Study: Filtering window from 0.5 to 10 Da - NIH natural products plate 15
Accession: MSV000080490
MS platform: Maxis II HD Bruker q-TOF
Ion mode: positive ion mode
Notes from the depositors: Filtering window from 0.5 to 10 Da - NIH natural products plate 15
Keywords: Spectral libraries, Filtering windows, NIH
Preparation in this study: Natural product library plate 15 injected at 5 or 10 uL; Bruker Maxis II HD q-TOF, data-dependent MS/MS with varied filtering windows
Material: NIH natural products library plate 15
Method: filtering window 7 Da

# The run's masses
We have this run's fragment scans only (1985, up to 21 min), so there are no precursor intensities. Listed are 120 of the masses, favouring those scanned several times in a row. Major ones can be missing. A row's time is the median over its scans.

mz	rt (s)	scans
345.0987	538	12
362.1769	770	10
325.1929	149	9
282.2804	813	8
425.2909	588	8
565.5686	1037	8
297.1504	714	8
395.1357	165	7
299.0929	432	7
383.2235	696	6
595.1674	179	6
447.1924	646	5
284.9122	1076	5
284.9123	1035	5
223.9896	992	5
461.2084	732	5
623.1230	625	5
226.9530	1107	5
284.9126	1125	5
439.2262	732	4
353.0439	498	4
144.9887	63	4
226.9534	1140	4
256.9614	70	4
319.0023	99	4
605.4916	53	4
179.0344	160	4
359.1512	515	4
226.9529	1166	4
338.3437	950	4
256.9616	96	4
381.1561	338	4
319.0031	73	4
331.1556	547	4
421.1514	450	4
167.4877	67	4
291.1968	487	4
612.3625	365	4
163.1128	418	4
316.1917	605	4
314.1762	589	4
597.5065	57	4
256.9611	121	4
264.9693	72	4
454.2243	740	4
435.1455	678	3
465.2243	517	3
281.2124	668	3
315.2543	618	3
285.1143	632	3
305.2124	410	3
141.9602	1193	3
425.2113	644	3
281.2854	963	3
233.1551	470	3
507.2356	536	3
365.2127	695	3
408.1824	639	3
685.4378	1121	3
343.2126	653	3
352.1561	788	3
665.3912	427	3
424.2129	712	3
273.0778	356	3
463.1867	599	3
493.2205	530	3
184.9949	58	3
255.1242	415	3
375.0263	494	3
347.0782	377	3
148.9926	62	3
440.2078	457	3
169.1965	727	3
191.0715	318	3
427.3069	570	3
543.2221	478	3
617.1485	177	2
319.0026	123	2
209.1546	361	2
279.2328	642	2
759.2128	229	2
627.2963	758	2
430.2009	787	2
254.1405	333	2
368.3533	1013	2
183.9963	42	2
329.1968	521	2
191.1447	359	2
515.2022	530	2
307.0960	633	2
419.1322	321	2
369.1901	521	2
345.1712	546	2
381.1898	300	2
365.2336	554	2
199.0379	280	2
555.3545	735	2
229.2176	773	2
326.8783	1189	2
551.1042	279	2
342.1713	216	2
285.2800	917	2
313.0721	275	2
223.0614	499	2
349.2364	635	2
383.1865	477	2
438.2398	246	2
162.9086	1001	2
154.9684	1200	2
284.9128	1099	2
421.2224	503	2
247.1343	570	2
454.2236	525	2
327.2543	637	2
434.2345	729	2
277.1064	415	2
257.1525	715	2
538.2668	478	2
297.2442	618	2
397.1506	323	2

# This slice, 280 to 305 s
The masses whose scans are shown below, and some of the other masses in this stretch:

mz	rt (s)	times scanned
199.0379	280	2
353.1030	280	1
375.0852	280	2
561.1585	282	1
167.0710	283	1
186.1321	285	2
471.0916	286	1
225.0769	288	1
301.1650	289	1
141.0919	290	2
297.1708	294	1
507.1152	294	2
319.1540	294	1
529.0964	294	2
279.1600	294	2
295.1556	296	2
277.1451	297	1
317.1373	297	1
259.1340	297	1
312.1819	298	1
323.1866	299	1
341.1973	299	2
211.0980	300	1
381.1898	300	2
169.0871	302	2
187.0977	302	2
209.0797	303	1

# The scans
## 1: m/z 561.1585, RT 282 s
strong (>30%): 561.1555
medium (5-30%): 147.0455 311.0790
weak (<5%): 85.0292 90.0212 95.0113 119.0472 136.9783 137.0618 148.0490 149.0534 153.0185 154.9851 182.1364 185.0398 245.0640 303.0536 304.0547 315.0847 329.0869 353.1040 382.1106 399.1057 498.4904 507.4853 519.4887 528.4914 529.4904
Best ion formula, uncertain: C25H30NaO13+. This scan alone may not settle the call. Estimated probability 0.71.
Peak formulas, by exact mass:
85.0292 C4H5O2+
95.0113 C3H4NaO2+
119.0472 C6H8NaO+
147.0455 C9H7O2+
153.0185 C7H5O4+
245.0640 C8H14NaO7+
311.0790 C14H15O8+
315.0847 C15H16NaO6+
353.1040 C20H17O6+
399.1057 C19H20NaO8+
561.1555 C25H30NaO13+ precursor

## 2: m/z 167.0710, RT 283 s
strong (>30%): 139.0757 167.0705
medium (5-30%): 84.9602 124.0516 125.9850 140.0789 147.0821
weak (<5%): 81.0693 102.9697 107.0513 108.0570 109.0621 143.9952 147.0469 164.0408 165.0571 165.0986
Ion C9H11O3+, likely [M+H]+ of C9H10O3; structure open. Estimated probability 0.99.
Peak formulas, by exact mass:
139.0757 C8H11O2+ (CO lost)
167.0705 C9H11O3+ precursor
Candidates for C9H10O3 [M+H]+, with the chance of each:
3,4-Dimethoxybenzaldehyde, COc1ccc(C=O)cc1OC (0.38)
3,5-Dimethoxybenzaldehyde, COc1cc(C=O)cc(OC)c1 (0.20)
2,3-Dimethoxybenzaldehyde, COc1cccc(C=O)c1OC (0.06)
other (0.36)

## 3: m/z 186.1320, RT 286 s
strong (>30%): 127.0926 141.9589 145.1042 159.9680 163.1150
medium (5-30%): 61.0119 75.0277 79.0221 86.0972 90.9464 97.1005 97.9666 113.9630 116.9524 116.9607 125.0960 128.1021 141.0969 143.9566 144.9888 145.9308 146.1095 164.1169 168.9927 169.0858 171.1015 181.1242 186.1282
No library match. No formula scored well. By mass alone: 97.1005 C7H13+, 86.0972 C5H12N+.

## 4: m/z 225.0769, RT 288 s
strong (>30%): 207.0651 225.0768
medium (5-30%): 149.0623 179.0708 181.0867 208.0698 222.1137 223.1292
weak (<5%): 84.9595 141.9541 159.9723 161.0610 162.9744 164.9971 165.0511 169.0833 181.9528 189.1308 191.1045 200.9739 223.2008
Ion C11H13O5+, likely [M+H]+ of C11H12O5; structure open. This scan alone may not settle the call. Estimated probability 0.84.
Peak formulas, by exact mass:
179.0708 C10H11O3+ (CH2O2 lost)
181.0867 C10H13O3+ (CO2 lost)
207.0651 C11H11O4+ (H2O lost)
225.0768 C11H13O5+ precursor

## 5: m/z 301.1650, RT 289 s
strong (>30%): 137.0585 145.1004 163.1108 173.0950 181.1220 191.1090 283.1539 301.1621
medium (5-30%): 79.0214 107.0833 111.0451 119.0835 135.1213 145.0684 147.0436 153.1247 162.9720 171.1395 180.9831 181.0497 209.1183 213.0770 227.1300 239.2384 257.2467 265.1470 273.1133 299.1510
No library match. No formula scored well. Precursor loses H2O to 283.1539. By mass alone: 171.1395 C10H19O2+, 111.0451 C6H7O2+.

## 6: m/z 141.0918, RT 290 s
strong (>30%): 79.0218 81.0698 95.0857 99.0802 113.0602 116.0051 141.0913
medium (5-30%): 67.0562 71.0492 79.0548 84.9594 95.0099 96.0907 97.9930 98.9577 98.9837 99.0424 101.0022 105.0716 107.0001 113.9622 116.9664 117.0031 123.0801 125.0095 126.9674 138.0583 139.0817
Ion C8H13O2+, likely [M+H]+ of C8H12O2; structure open. This scan alone may not settle the call. Estimated probability 0.74.
Peak formulas, by exact mass:
71.0492 C4H7O+ (C4H6O lost)
79.0548 C6H7+ (C2H6O2 lost)
81.0698 C6H9+ (C2H4O2 lost)
95.0857 C7H11+ (CH2O2 lost)
99.0802 C6H11O+ (C2H2O lost)
113.0602 C6H9O2+ (C2H4 lost)
123.0801 C8H11O+ (H2O lost)
141.0913 C8H13O2+ precursor

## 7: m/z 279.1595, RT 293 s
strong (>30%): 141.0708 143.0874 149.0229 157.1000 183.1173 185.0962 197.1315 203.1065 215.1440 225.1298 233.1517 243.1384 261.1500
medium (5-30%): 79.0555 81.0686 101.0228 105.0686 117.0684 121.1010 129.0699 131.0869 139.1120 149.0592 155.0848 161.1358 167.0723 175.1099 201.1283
Ion C16H23O4+, likely [M+H]+ of C16H22O4; structure open. Estimated probability 0.86.
Peak formulas, by exact mass:
79.0555 C6H7+
101.0228 C4H5O3+
121.1010 C9H13+
129.0699 C10H9+
131.0869 C10H11+
139.1120 C9H15O+
141.0708 C11H9+
149.0229 C8H5O3+
149.0592 C9H9O2+
183.1173 C14H15+
185.0962 C13H13O+
201.1283 C14H17O+ (C2H6O3 lost)
203.1065 C13H15O2+ (C3H8O2 lost)
215.1440 C15H19O+ (CH2O2 + H2O lost)
243.1384 C16H19O2+ (2 H2O lost)
261.1500 C16H21O3+ (H2O lost)
Candidates for C16H22O4 [M+H]+, with the chance of each:
7-oxobrefeldin A, CC1CCCC=CC2CC(=O)CC2C(O)C=CC(=O)O1 (0.20)
other (0.80)

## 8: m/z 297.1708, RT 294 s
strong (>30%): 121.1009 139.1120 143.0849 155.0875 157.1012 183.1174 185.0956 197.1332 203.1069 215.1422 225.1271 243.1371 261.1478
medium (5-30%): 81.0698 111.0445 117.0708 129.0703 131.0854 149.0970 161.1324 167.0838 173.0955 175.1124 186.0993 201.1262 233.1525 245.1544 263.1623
Ion C16H25O5+, likely [M+H]+ of C16H24O5; structure open. Estimated probability 0.88.
Peak formulas, by exact mass:
81.0698 C6H9+
111.0445 C6H7O2+
117.0708 C9H9+
121.1009 C9H13+
129.0703 C10H9+
131.0854 C10H11+
139.1120 C9H15O+
143.0849 C11H11+
149.0970 C10H13O+
157.1012 C12H13+
161.1324 C12H17+
175.1124 C12H15O+
183.1174 C14H15+
185.0956 C13H13O+
197.1332 C15H17+
203.1069 C13H15O2+
215.1422 C15H19O+
225.1271 C16H17O+
243.1371 C16H19O2+ (3 H2O lost)
261.1478 C16H21O3+ (2 H2O lost)
Candidates for C16H24O5 [M+H]+, with the chance of each:
CC(=O)CCCC=CC1CC(O)CC1C(O)C=CC(=O)O (0.17)
CC(=O)CCCCC(O)C1CCC2=C(O1)C(O)CCC2=O (0.06)
other (0.77)

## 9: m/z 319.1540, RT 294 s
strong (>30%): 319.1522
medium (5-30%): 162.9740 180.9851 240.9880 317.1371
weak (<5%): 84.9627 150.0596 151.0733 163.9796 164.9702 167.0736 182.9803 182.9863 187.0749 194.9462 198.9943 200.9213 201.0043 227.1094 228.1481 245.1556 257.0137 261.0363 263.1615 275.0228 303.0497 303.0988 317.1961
Appears at about the same time as scan 8, and together they fit one molecule, C16H24O5, as [M+H]+ there and [M+Na]+ here. The ion is then C16H24NaO5+.

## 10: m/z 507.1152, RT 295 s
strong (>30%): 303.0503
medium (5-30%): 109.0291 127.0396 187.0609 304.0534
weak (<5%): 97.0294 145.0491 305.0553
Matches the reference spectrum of Quercetin-3-O-glucosyl-6''-acetate. Formula C23H22O13, ion [M+H]+, structure CC(=O)OCC1OC(Oc2c(-c3ccc(O)c(O)c3)oc3cc(O)cc(O)c3c2=O)C(O)C(O)C1O. Stereochemistry is not determined. Belongs to Phenylpropanoids and polyketides / Flavonoids.
Peak formulas, by exact mass:
97.0294 C5H5O2+
109.0291 C6H5O2+
127.0396 C6H7O3+
145.0491 C6H9O4+
187.0609 C8H11O5+
303.0503 C15H11O7+

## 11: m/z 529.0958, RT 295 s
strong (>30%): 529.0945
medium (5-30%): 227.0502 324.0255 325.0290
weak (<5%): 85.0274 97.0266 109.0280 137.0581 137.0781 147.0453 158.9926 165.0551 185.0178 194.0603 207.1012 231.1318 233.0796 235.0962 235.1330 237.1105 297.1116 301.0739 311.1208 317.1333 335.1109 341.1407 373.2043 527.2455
Elutes with scan 10, and together they fit one molecule, C23H22O13, as [M+H]+ there and [M+Na]+ here. The ion is then C23H22NaO13+.
Peak formulas, by exact mass:
97.0266 C3H6NaO2+
109.0280 C6H5O2+
137.0581 C6H10NaO2+
147.0453 C9H7O2+
158.9926 C5H3O6+
165.0551 C9H9O3+
233.0796 C11H14NaO4+
529.0945 C23H22NaO13+ precursor
Candidates for C23H22O13 [M+Na]+, with the chance of each:
CC(=O)C(O)C1OC(Oc2c(-c3ccc(O)c(O)c3)oc3cc(O)cc(O)c3c2=O)C(O)C(O)C1O (0.10)
CC(O)C(=O)C1OC(Oc2cc3oc(-c4ccc(O)cc4)c(O)c(=O)c3c(O)c2O)C(O)C(O)C1O (0.03)
other (0.87)

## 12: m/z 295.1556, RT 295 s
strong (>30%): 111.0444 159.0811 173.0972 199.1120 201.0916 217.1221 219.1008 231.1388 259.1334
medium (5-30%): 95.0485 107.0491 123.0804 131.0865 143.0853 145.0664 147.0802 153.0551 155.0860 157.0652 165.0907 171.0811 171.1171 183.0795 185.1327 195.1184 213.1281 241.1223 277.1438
Tentatively CC(=O)CCCC=CC1CC(=O)CC1C(O)C=CC(=O)O (C16H22O5, [M+H]+). Estimated probability 0.54.
Peak formulas, by exact mass:
95.0485 C6H7O+
107.0491 C7H7O+
111.0444 C6H7O2+
123.0804 C8H11O+
131.0865 C10H11+
143.0853 C11H11+
147.0802 C10H11O+
153.0551 C8H9O3+
155.0860 C12H11+
157.0652 C11H9O+
159.0811 C11H11O+
165.0907 C10H13O2+
171.1171 C13H15+
173.0972 C12H13O+
185.1327 C14H17+
195.1184 C15H15+
199.1120 C14H15O+
201.0916 C13H13O2+
213.1281 C15H17O+
217.1221 C14H17O2+ (C2H6O3 lost)
219.1008 C13H15O3+ (C3H8O2 lost)
231.1388 C15H19O2+ (CH2O2 + H2O lost)
241.1223 C16H17O2+ (3 H2O lost)
259.1334 C16H19O3+ (2 H2O lost)
277.1438 C16H21O4+ (H2O lost)
Candidates for C16H22O5 [M+H]+, with the chance of each:
CC(=O)CCCC=CC1CC(=O)CC1C(O)C=CC(=O)O (0.54)
other (0.46)

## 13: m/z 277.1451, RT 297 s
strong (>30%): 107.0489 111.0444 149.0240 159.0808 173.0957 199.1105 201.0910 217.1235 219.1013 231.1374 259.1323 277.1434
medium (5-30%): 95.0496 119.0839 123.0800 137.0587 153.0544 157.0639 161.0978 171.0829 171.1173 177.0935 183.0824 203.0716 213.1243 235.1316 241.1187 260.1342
Elutes with scan 12, and together they fit one molecule, C16H22O5, as [M+H]+ there and [M+H-H2O]+ here. The ion is then C16H21O4+.
Peak formulas, by exact mass:
95.0496 C6H7O+
107.0489 C7H7O+
111.0444 C6H7O2+
123.0800 C8H11O+
149.0240 C8H5O3+
153.0544 C8H9O3+
159.0808 C11H11O+
171.1173 C13H15+
173.0957 C12H13O+
201.0910 C13H13O2+ (C3H8O2 lost)
203.0716 C12H11O3+ (C4H10O lost)
217.1235 C14H17O2+ (C2H4O2 lost)
219.1013 C13H15O3+ (C3H6O lost)
231.1374 C15H19O2+ (CH2O2 lost)
259.1323 C16H19O3+ (H2O lost)
277.1434 C16H21O4+ precursor

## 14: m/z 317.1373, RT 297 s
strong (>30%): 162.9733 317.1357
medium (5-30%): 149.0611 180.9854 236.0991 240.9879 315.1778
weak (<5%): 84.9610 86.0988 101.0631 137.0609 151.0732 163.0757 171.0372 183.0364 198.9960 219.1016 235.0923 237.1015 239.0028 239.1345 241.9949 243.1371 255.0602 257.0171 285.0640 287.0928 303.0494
Appears at about the same time as scan 12, and together they fit one molecule, C16H22O5, as [M+H]+ there and [M+Na]+ here. So this ion is probably C16H22NaO5+.

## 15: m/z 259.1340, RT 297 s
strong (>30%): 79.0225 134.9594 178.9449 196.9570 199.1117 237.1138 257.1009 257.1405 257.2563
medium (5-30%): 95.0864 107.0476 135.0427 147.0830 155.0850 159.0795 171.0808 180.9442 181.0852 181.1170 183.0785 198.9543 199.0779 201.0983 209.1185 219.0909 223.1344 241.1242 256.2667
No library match. No formula scored well. Precursor loses H2O to 241.1242, C2H4O2 to 199.1117. By mass alone: 95.0864 C7H11+.

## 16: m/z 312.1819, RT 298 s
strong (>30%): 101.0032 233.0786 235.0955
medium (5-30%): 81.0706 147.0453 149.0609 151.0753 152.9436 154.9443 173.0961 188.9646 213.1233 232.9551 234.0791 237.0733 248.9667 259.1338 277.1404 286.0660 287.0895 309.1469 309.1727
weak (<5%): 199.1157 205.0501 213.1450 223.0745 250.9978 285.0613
Best ion formula, uncertain: C16H26NO5+. Some main peaks are unassigned, so the spectrum may be mixed.

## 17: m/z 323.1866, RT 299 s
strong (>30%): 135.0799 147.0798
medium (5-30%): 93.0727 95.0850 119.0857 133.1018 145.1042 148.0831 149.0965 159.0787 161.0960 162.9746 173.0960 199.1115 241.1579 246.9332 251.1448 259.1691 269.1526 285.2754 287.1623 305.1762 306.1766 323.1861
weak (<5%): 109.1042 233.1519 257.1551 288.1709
Best ion formula, uncertain: C18H27O5+. This ion alone may not settle the call. Estimated probability 0.82.
Peak formulas, by exact mass:
95.0850 C7H11+
119.0857 C9H11+
133.1018 C10H13+
135.0799 C9H11O+
147.0798 C10H11O+
149.0965 C10H13O+
161.0960 C11H13O+
173.0960 C12H13O+
241.1579 C17H21O+
251.1448 C18H19O+
257.1551 C17H21O2+
259.1691 C17H23O2+ (CH2O2 + H2O lost)
269.1526 C18H21O2+ (3 H2O lost)
305.1762 C18H25O4+ (H2O lost)
323.1861 C18H27O5+ precursor

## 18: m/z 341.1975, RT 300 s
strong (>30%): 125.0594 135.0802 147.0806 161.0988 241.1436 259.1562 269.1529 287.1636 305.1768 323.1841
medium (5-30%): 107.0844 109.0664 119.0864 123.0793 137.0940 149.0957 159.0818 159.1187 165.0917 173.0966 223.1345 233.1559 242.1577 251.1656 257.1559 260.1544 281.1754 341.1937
Best ion formula, uncertain: C18H29O6+. Estimated probability 0.85.
Peak formulas, by exact mass:
119.0864 C9H11+
125.0594 C7H9O2+
135.0802 C9H11O+
147.0806 C10H11O+
149.0957 C10H13O+
159.0818 C11H11O+
165.0917 C10H13O2+
173.0966 C12H13O+
223.1345 C13H19O3+
241.1436 C13H21O4+
251.1656 C15H23O3+ (C3H6O3 lost)
257.1559 C17H21O2+
259.1562 C13H23O5+ (C5H6O lost)
269.1529 C18H21O2+
281.1754 C16H25O4+ (C2H4O2 lost)
287.1636 C18H23O3+ (3 H2O lost)
305.1768 C18H25O4+ (2 H2O lost)
323.1841 C18H27O5+ (H2O lost)
341.1937 C18H29O6+ precursor

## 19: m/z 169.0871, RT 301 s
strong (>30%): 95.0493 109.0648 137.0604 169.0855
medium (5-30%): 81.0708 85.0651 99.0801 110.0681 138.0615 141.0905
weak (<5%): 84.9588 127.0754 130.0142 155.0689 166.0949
The ion is C9H13O3+. Estimated probability 0.99.
Peak formulas, by exact mass:
81.0708 C6H9+ (C3H4O3 lost)
85.0651 C5H9O+ (C4H4O2 lost)
95.0493 C6H7O+ (C3H6O2 lost)
99.0801 C6H11O+ (C3H2O2 lost)
109.0648 C7H9O+ (C2H4O2 lost)
127.0754 C7H11O2+ (C2H2O lost)
137.0604 C8H9O2+ (CH4O lost)
141.0905 C8H13O2+ (CO lost)
169.0855 C9H13O3+ precursor

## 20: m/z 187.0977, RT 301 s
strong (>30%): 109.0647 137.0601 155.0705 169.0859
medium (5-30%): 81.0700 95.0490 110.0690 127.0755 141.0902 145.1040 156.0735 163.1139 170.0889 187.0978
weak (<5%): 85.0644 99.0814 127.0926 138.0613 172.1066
Ion C9H15O4+, likely [M+H]+ of C9H14O4; structure open. Estimated probability 0.93.
Peak formulas, by exact mass:
81.0700 C6H9+
85.0644 C5H9O+
95.0490 C6H7O+ (C3H8O3 lost)
109.0647 C7H9O+ (C2H6O3 lost)
127.0755 C7H11O2+ (C2H4O2 lost)
137.0601 C8H9O2+
155.0705 C8H11O3+ (CH4O lost)
169.0859 C9H13O3+ (H2O lost)
187.0978 C9H15O4+ precursor

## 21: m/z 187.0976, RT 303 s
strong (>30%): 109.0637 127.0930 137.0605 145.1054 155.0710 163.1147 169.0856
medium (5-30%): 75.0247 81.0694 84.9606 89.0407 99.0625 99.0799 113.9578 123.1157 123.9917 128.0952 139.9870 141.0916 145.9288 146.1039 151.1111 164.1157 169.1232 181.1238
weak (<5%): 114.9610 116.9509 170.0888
Best ion formula, uncertain: C9H15O4+. This ion alone may not settle the call.

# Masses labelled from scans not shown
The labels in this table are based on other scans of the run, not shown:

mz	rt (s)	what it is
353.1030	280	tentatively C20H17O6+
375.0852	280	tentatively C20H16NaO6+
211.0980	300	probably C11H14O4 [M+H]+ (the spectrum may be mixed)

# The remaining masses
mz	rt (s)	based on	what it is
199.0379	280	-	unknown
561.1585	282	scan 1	tentatively C25H30NaO13+
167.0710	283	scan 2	probably C9H10O3 [M+H]+
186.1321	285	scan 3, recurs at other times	unknown (perhaps background, or a peak's tail)
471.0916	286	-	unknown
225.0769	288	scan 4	probably C11H12O5 [M+H]+
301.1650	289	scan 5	unknown
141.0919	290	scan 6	probably C8H12O2 [M+H]+
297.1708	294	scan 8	probably C16H24O5 [M+H]+
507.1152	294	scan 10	putatively Quercetin-3-O-glucosyl-6''-acetate or an isomer, C23H22O13 [M+H]+
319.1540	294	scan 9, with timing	probably [M+Na]+ of the molecule that gives 297.1708 (C16H24O5)
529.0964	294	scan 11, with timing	probably [M+Na]+ of the molecule that gives 507.1152 (putatively Quercetin-3-O-glucosyl-6''-acetate or an isomer)
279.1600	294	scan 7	probably C16H22O4 [M+H]+
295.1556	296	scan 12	tentatively CC(=O)CCCC=CC1CC(=O)CC1C(O)C=CC(=O)O, C16H22O5 [M+H]+
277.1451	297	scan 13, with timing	probably [M+H-H2O]+ of the molecule that gives 295.1556 (tentatively CC(=O)CCCC=CC1CC(=O)CC1C(O)C=CC(=O)O)
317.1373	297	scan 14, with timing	probably [M+Na]+ of the molecule that gives 295.1556 (tentatively CC(=O)CCCC=CC1CC(=O)CC1C(O)C=CC(=O)O)
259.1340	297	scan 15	unknown
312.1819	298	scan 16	tentatively C16H26NO5+ (the spectrum may be mixed)
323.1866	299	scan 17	tentatively C18H27O5+
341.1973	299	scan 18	tentatively C18H29O6+
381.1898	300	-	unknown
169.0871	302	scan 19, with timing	probably [M+H-H2O]+ of the molecule that gives 187.0977 (C9H14O4)
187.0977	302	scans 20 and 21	probably C9H14O4 [M+H]+
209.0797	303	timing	probably [M+Na]+ of the molecule that gives 187.0977 (C9H14O4)

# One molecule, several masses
- At 294 s, 2 masses probably come from one molecule, C16H24O5: 297.1708 [M+H]+ and 319.1540 [M+Na]+.
- At 294 s, 2 masses probably come from one molecule, putatively Quercetin-3-O-glucosyl-6''-acetate or an isomer (C23H22O13): 507.1152 [M+H]+ and 529.0964 [M+Na]+.
- At 296 s, 3 masses probably come from one molecule, tentatively CC(=O)CCCC=CC1CC(=O)CC1C(O)C=CC(=O)O (C16H22O5): 295.1556 [M+H]+, 317.1373 [M+Na]+ and 277.1451 [M+H-H2O]+.
- At 302 s, 3 masses probably come from one molecule, C9H14O4: 187.0977 [M+H]+, 209.0797 [M+Na]+ and 169.0871 [M+H-H2O]+.